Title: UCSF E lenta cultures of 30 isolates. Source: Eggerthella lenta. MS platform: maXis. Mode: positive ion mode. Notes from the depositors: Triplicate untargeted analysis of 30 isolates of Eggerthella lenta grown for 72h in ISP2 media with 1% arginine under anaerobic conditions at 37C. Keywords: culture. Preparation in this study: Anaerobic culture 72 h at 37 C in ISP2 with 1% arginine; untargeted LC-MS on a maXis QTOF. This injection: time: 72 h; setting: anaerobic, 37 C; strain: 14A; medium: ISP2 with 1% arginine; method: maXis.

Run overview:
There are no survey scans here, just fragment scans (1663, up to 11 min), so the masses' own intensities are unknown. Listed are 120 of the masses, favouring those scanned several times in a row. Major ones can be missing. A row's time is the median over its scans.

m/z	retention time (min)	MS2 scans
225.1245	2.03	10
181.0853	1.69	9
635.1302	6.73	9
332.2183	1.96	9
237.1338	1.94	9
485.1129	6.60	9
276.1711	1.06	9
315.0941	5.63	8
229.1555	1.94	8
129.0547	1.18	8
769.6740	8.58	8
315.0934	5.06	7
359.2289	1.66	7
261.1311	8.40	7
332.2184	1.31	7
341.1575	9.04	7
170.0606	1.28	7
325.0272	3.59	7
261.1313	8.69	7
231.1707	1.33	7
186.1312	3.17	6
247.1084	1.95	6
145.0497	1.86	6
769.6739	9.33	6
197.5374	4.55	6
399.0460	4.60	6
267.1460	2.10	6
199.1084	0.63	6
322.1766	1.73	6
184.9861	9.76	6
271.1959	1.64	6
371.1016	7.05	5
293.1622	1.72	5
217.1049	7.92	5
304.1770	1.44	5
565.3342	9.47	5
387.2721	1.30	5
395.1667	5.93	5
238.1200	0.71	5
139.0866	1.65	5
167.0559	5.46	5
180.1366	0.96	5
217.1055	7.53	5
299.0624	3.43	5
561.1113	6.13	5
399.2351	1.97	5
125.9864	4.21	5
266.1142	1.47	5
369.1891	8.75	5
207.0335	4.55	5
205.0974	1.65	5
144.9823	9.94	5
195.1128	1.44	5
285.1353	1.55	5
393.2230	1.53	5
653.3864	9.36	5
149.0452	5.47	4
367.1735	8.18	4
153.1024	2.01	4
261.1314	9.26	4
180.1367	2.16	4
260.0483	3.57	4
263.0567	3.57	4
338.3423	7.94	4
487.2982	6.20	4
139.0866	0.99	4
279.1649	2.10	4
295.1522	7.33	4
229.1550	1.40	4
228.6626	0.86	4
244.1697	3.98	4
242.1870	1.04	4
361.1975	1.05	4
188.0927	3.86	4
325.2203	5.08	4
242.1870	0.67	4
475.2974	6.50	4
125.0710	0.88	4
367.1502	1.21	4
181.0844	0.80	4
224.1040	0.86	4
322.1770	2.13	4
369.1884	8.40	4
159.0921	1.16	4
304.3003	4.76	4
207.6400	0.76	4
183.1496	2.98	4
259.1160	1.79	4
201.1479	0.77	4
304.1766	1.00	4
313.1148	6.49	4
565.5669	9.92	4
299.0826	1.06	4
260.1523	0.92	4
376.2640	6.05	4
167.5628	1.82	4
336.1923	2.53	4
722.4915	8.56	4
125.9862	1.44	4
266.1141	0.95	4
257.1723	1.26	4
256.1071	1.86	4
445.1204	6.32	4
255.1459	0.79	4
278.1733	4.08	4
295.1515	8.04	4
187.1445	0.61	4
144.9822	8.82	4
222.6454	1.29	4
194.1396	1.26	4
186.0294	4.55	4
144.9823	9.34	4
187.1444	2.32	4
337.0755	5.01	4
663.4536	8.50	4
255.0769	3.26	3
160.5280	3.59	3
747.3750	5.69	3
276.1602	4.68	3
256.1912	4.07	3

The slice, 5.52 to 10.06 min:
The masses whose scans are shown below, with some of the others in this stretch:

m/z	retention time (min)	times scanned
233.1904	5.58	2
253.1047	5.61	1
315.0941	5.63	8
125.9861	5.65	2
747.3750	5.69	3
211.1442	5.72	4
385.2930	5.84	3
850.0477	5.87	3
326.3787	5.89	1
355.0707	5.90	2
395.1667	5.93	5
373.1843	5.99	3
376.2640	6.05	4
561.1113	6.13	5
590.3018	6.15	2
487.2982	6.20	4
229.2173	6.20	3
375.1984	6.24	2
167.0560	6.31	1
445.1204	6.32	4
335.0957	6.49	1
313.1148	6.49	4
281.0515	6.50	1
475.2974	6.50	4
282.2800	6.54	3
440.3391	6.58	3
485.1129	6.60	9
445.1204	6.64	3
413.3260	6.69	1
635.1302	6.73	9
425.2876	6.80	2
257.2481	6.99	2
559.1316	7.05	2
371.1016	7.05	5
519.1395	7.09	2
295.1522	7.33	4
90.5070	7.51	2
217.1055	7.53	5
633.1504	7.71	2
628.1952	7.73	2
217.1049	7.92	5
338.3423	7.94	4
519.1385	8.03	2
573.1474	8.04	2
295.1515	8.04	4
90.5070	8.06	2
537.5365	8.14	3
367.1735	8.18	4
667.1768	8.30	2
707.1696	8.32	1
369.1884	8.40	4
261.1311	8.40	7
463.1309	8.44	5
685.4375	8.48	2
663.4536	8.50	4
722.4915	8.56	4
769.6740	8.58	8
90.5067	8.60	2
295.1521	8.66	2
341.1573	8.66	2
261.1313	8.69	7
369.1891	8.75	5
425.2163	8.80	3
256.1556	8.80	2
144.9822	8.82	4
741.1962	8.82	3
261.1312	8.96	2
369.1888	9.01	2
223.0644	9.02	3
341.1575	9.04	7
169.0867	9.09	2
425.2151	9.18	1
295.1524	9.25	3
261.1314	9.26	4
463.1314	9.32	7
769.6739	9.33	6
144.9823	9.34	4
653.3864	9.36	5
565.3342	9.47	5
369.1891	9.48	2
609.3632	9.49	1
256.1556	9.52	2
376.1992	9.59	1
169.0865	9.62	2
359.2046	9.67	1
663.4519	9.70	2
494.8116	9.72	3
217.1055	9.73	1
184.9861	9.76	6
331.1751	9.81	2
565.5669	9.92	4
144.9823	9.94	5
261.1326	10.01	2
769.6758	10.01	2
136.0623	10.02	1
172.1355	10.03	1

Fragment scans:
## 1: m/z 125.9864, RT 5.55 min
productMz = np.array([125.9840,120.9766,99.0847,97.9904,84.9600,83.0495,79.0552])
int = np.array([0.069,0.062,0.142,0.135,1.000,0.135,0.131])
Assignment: Precursor loses CO to 97.9904.

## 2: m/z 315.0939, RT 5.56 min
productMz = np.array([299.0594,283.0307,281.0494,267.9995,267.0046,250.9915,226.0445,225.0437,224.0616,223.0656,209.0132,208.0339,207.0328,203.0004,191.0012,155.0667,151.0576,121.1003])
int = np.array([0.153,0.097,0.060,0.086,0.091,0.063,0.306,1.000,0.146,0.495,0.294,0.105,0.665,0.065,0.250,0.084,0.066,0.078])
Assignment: Reads as siloxane background ion. Estimated probability 0.95.

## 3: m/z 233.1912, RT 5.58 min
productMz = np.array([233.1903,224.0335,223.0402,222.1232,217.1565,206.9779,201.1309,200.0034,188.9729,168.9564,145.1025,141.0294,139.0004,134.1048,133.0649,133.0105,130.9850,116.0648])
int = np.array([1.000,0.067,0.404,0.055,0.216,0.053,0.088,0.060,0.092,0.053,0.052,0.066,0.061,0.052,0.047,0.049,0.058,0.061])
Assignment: Low-mass fragments fit 145.1025 C11H13+.

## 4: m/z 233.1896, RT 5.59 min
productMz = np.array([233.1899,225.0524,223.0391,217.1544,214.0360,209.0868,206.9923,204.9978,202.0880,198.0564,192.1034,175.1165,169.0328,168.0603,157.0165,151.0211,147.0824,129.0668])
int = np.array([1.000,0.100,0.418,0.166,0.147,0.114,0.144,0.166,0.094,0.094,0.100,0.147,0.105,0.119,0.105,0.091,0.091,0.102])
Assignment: Unknown.

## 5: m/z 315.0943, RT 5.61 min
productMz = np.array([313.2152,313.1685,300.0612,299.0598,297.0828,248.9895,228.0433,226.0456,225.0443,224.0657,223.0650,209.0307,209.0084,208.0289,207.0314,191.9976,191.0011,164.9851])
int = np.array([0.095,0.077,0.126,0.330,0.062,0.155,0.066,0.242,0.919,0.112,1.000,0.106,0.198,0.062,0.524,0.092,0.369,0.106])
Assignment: Reads as siloxane background ion. Estimated probability 0.95.

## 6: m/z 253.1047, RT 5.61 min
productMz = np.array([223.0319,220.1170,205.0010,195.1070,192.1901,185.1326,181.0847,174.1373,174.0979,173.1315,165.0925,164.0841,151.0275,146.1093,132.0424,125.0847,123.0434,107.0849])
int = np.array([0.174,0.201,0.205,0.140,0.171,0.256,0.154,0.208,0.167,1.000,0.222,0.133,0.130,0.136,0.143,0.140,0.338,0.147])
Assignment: Low-mass fragments fit 107.0849 C8H11+.

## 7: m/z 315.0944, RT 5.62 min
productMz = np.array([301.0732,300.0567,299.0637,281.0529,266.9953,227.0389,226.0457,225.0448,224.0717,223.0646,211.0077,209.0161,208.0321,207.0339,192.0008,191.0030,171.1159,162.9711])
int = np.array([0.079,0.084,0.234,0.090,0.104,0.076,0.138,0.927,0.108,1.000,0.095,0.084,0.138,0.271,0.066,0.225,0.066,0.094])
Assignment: Reads as siloxane background ion. This scan alone may not settle the call. Estimated probability 0.93.

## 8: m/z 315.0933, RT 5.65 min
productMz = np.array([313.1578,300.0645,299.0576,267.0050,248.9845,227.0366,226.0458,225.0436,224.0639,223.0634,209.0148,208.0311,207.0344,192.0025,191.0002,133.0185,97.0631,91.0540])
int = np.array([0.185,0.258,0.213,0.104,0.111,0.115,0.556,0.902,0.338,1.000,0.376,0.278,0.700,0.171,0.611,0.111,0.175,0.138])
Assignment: Reads as siloxane background ion. Estimated probability 0.95.

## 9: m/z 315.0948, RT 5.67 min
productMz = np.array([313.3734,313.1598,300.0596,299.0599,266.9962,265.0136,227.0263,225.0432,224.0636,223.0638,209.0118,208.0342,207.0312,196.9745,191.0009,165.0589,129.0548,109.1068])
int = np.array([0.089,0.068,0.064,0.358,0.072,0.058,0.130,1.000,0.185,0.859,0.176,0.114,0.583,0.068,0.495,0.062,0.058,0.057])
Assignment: Reads as siloxane background ion. Estimated probability 0.95.

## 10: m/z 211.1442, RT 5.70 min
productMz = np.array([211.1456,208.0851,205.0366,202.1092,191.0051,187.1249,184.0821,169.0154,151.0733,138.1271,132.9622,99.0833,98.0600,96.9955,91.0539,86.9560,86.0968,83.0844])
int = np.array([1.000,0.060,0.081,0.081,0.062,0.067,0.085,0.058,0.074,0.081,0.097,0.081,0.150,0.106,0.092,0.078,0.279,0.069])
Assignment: Likely formula C11H18N2O2 ([M+H]+, ion C11H19N2O2+).

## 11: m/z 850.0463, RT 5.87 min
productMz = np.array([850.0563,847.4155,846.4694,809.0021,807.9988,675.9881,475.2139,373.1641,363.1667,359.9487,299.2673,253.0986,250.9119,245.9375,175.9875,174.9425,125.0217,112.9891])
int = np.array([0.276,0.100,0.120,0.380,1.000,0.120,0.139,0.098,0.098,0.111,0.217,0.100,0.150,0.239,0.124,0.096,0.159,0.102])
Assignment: Precursor loses C3H6 to 807.9988.

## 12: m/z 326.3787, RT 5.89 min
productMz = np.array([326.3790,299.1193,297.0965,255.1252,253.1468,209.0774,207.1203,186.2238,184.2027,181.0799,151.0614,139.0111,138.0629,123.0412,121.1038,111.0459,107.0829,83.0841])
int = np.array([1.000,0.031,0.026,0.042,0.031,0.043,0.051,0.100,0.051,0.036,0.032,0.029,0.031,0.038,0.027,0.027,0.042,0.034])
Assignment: Ion formula probably C22H48N+.

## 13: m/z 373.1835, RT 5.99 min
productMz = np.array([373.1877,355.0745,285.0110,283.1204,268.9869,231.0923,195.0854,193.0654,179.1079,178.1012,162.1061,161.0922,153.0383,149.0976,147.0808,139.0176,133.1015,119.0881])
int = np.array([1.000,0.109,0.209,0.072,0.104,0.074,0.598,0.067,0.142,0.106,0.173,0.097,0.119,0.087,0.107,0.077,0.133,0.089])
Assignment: Low-mass fragments fit 161.0922 C6H13N2O3+, 133.1015 C10H13+.

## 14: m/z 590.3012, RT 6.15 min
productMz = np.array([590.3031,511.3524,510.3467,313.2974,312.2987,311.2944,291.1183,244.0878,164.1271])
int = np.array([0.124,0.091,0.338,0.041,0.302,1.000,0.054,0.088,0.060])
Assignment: Ion formula probably C25H52NO10S2+. Estimated probability 0.67.
Candidates for C25H52NO10S2 [M]+, with the chance of each:
CCCCCCCCCCCCCCCCCC(=O)OCC[N+](C)(CCOS(=O)(=O)O)CCOS(=O)(=O)O (in silico), p=0.16
other, p=0.84
Peaks:
311.2944 C20H39O2+
510.3467 C25H52NO7S+ (loss of SO3)
590.3031 C25H52NO10S2+ (precursor)

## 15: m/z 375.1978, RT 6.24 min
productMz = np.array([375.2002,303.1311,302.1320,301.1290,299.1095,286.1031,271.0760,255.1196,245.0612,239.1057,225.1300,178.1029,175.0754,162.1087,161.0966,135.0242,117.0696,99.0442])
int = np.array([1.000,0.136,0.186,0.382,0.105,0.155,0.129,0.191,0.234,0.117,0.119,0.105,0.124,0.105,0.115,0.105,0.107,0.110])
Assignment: Low-mass fragments fit 117.0696 C9H9+.

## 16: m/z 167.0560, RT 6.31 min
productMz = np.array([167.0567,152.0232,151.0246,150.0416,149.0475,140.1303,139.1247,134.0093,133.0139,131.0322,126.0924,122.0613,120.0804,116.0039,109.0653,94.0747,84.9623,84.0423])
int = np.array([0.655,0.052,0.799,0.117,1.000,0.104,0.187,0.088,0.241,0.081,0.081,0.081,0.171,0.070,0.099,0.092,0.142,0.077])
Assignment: No confident match or formula.

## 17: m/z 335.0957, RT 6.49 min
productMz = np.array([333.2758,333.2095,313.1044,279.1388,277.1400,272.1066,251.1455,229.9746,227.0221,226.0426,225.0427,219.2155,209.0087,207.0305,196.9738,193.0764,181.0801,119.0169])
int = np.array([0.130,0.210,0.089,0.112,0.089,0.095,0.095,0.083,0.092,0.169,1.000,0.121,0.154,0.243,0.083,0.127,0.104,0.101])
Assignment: Reads as siloxane background ion. This scan alone may not settle the call. Estimated probability 0.93.

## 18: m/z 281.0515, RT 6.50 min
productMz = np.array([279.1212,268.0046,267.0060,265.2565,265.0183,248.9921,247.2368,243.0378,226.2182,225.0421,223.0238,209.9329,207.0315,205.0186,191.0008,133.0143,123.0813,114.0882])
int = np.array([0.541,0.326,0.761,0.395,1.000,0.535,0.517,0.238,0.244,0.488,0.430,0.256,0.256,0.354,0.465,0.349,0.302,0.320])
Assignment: No annotation.

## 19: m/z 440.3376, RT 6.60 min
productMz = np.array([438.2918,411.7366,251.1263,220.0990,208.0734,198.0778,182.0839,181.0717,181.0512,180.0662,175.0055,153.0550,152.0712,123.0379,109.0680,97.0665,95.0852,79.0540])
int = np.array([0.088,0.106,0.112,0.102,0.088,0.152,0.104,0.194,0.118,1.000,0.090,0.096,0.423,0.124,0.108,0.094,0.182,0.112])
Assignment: Ion formula probably C25H46NO5+. Estimated probability 0.84.
Peaks:
79.0540 C6H7+
95.0852 C7H11+
152.0712 C8H10NO2+
153.0550 C8H9O3+
180.0662 C9H10NO3+

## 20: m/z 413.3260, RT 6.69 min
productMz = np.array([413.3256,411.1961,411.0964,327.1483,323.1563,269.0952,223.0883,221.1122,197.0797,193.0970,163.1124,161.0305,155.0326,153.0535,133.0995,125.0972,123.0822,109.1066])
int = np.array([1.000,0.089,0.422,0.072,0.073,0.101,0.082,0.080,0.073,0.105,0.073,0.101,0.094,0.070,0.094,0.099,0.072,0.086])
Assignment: Low-mass fragments fit 163.1124 C11H15O+, 125.0972 C8H13O+.

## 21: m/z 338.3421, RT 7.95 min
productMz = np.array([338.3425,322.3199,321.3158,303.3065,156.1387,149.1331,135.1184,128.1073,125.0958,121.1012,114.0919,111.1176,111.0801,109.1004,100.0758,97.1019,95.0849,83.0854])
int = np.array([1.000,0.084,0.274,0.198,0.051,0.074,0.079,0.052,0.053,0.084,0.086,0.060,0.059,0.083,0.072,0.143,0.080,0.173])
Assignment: Lipid FA 22:1 amide (C22H43NO, [M+H]+), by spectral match. The chain is known only by its carbons and double bonds. Compound class: fatty acid amide.
Peaks:
83.0854 C6H11+
95.0849 C7H11+
97.1019 C7H13+
100.0758 C5H10NO+
109.1004 C8H13+
111.0801 C7H11O+
111.1176 C8H15+
114.0919 C6H12NO+
121.1012 C9H13+
125.0958 C8H13O+
128.1073 C7H14NO+
149.1331 C11H17+
156.1387 C9H18NO+ (loss of C13H26)
303.3065 C22H39+ (loss of H2O + NH3)
321.3158 C22H41O+ (loss of NH3)
338.3425 C22H44NO+ (precursor)

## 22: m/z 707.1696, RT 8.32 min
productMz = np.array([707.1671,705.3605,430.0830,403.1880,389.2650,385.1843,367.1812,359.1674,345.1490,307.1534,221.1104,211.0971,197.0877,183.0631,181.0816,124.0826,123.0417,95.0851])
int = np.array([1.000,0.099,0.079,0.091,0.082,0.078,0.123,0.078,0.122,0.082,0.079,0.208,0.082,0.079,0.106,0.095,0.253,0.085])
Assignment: Low-mass fragments fit 95.0851 C7H11+.

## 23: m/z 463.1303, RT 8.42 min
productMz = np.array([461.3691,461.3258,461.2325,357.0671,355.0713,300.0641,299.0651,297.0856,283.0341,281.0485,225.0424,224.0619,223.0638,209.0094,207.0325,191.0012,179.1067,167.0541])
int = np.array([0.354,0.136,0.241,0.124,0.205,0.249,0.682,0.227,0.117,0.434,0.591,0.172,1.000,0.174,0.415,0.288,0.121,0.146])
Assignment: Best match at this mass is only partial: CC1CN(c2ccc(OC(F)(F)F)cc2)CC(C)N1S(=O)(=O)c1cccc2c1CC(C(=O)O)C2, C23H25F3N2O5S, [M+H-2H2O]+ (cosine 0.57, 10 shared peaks).

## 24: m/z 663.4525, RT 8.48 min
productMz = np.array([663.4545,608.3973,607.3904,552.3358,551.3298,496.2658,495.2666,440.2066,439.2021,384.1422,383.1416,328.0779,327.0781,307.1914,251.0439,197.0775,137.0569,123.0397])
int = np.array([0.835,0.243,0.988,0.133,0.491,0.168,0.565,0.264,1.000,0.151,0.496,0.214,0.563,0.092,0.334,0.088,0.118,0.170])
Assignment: Level 3: C42H63O4P | [M+H]+ | Tris(2,4-di-tert-butylphenyl)phosphate or isomer | CC(C)(C)c1ccc(OP(=O)(Oc2ccc(C(C)(C)C)cc2C(C)(C)C)Oc2ccc(C(C)(C)C)cc2C(C)(C)C)c(C(C)(C)C)c1. Class: Organic acids and derivatives / Organic phosphoric acids and derivatives.
Peaks:
327.0781 C18H16O4P+
383.1416 C22H24O4P+
439.2021 C26H32O4P+
495.2666 C30H40O4P+ (loss of C12H24)
551.3298 C34H48O4P+ (loss of C8H16)
607.3904 C38H56O4P+ (loss of C4H8)
608.3973 C38H57O4P+•
663.4545 C42H64O4P+ (precursor)

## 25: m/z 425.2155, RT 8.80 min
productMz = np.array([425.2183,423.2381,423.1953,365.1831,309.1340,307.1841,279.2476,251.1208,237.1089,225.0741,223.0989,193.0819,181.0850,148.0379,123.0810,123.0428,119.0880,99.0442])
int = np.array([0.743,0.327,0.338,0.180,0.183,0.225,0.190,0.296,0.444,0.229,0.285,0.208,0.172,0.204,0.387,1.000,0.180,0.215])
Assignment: Ion formula probably C20H34NaO8+. The call may need more than this one scan.

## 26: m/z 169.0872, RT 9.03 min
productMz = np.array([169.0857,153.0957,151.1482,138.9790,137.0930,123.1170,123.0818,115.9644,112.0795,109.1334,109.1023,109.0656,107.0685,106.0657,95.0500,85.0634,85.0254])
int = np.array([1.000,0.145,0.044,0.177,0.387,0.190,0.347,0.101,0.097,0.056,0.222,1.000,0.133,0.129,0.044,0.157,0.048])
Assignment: Ion formula C9H13O3+; adduct and structure open. This scan alone may not settle the call.

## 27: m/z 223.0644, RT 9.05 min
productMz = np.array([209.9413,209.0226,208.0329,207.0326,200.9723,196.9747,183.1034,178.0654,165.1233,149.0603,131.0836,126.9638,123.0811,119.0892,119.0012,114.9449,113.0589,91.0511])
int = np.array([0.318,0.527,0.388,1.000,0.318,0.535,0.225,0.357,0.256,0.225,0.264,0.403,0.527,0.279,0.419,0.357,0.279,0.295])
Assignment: Not annotated.

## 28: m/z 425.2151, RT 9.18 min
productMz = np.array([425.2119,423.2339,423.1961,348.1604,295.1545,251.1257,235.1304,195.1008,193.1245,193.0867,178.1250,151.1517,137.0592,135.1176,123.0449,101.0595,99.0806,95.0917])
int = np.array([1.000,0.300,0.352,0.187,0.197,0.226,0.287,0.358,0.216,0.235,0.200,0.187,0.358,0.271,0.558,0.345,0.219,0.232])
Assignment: Low-mass fragments fit 135.1176 C10H15+, 123.0449 C7H7O2+.

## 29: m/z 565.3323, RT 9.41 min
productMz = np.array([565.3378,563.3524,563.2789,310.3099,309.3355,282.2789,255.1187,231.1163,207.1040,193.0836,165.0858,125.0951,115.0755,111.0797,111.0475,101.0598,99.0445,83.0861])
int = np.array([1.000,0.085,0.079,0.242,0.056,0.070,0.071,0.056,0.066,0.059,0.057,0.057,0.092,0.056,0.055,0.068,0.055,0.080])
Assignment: Low-mass fragments fit 99.0445 C5H7O2+, 83.0861 C6H11+.

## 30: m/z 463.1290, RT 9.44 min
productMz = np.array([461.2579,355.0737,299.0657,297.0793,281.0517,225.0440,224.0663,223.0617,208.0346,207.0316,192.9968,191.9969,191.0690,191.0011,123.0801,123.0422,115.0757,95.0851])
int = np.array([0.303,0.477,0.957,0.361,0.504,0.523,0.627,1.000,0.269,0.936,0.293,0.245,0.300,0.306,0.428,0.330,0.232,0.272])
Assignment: Low-mass fragments fit 95.0851 C7H11+.

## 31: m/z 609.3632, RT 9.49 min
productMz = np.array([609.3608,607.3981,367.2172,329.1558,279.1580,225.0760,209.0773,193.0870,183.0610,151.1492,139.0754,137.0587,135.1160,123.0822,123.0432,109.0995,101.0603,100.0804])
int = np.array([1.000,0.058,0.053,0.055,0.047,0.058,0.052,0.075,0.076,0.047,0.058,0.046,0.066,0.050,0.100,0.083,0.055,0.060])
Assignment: Ion formula probably C31H54NaO10+. This scan alone may not settle the call.

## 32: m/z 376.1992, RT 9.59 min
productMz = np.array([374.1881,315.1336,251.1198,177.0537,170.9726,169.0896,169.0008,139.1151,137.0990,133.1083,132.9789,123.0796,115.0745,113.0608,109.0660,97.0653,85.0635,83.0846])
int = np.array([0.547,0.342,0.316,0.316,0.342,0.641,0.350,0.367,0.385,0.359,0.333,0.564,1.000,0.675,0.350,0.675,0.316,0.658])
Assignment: Low-mass fragments fit 113.0608 C6H9O2+, 109.0660 C7H9O+, 97.0653 C6H9O+.

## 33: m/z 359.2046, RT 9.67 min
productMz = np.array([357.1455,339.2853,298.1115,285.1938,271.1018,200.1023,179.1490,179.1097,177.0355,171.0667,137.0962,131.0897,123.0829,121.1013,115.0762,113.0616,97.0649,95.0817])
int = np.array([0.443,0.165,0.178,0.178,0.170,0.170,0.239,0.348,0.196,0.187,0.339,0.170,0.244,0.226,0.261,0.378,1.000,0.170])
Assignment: [M+H]+ of C22H30O2S; best candidate, uncertain: Salirasib, CC(C)=CCCC(C)=CCCC(C)=CCSc1ccccc1C(=O)O. Much of the strong signal is not assigned to this ion.

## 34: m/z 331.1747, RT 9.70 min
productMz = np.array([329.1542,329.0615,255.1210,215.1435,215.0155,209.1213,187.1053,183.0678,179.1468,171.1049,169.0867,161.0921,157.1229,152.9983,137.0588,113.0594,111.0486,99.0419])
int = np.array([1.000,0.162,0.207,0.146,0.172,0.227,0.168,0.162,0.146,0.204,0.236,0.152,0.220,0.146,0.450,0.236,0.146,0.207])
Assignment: Low-mass fragments fit 161.0921 C6H13N2O3+, 157.1229 C9H17O2+.

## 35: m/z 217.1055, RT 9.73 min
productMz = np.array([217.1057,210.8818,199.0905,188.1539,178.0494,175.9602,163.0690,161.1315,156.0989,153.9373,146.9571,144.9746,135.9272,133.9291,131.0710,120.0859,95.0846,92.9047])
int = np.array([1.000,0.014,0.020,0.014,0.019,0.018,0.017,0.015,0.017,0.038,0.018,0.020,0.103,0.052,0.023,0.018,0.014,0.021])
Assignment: No confident match or formula.

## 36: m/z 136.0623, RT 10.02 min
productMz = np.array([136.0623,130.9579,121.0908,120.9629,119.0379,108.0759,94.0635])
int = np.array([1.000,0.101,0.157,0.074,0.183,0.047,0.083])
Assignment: Ion formula probably C5H6N5+.

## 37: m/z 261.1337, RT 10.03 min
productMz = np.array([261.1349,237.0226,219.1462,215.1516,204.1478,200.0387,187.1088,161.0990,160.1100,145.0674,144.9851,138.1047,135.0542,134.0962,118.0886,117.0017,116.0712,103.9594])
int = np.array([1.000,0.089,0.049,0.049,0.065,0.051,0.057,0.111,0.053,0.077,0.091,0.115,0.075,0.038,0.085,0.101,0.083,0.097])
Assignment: Low-mass fragments fit 134.0962 C9H12N+, 116.0712 C5H10NO2+.

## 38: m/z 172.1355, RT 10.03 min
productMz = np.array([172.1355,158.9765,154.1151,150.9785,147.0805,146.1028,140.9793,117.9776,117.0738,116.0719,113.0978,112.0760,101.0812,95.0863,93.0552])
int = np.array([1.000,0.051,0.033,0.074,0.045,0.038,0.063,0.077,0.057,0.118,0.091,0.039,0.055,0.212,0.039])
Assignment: Precursor loses C4H8 to 116.0719. Low-mass fragments fit 116.0719 C5H10NO2+, 95.0863 C7H11+.

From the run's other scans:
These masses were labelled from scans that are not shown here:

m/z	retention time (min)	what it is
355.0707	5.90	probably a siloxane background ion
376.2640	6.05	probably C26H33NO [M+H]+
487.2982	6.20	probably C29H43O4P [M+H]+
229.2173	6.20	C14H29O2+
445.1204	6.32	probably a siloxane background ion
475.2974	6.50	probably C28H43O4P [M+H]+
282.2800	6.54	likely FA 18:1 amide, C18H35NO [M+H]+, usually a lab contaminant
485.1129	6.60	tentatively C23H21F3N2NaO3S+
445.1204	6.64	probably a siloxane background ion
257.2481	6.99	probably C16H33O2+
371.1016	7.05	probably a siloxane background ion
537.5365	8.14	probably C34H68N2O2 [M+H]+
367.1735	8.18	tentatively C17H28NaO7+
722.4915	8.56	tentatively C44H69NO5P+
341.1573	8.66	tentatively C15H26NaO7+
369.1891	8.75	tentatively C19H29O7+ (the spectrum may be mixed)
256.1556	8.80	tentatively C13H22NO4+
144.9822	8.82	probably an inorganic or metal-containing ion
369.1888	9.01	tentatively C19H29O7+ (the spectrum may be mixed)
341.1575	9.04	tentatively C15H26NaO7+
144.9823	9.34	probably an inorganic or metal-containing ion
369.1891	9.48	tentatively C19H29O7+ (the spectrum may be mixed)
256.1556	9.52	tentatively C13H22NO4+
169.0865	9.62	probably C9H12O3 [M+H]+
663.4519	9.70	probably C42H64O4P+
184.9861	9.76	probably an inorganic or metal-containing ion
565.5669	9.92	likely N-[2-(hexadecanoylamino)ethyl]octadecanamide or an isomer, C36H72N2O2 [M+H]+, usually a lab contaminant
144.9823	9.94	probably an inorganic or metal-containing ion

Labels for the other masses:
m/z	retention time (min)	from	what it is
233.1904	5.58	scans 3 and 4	not assigned
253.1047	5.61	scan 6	not assigned
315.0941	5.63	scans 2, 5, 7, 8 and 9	probably a siloxane background ion
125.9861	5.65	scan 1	not assigned
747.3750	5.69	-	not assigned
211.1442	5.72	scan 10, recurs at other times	probably C11H18N2O2 [M+H]+ (perhaps background, or a peak's tail)
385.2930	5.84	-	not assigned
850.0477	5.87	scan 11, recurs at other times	not assigned (perhaps background, or a peak's tail)
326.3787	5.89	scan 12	tentatively C22H48N+
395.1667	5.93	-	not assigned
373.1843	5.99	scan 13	not assigned
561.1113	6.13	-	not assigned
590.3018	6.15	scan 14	tentatively C25H52NO10S2+
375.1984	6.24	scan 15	not assigned
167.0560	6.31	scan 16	not assigned
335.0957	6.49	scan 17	probably a siloxane background ion
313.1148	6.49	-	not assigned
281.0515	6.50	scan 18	not assigned
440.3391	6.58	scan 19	tentatively C25H46NO5+
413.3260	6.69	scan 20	not assigned
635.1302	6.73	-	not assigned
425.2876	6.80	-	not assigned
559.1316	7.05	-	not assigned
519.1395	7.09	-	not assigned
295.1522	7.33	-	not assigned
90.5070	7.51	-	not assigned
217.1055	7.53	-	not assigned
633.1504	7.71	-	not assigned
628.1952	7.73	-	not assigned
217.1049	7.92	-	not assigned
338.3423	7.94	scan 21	putatively FA 22:1 amide, C22H43NO [M+H]+, usually a lab contaminant
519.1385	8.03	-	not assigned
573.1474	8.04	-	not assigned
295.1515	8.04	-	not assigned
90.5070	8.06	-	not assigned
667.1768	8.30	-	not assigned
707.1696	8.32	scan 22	not assigned
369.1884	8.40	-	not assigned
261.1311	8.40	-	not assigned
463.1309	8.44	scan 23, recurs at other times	not assigned (perhaps background, or a peak's tail)
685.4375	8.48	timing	probably [M+Na]+ of the molecule that gives 663.4536 (tentatively Tris(2,4-di-tert-butylphenyl)phosphate or an isomer), usually a lab contaminant
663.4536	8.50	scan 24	tentatively Tris(2,4-di-tert-butylphenyl)phosphate or an isomer, C42H63O4P [M+H]+, usually a lab contaminant
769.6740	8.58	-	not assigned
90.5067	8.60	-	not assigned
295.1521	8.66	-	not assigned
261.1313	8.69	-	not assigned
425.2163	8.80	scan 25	tentatively C20H34NaO8+
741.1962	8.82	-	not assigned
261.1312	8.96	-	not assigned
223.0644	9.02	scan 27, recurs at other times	not assigned (perhaps background, or a peak's tail)
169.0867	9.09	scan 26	probably C9H13O3+
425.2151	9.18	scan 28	not assigned
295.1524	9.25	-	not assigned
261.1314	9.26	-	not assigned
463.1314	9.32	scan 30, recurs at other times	not assigned (perhaps background, or a peak's tail)
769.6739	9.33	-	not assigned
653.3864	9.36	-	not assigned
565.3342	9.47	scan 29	not assigned
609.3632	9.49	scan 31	tentatively C31H54NaO10+
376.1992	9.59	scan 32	not assigned
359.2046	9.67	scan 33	tentatively Salirasib, C22H30O2S [M+H]+ (the spectrum may be mixed)
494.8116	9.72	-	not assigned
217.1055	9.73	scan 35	not assigned
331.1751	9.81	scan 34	not assigned
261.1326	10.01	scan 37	not assigned
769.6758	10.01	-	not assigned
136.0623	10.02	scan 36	tentatively C5H6N5+
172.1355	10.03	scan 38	not assigned

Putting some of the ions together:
- At 8.50 min, 2 masses probably come from one molecule, tentatively Tris(2,4-di-tert-butylphenyl)phosphate or an isomer (C42H63O4P), usually a lab contaminant: 663.4536 [M+H]+ and 685.4375 [M+Na]+.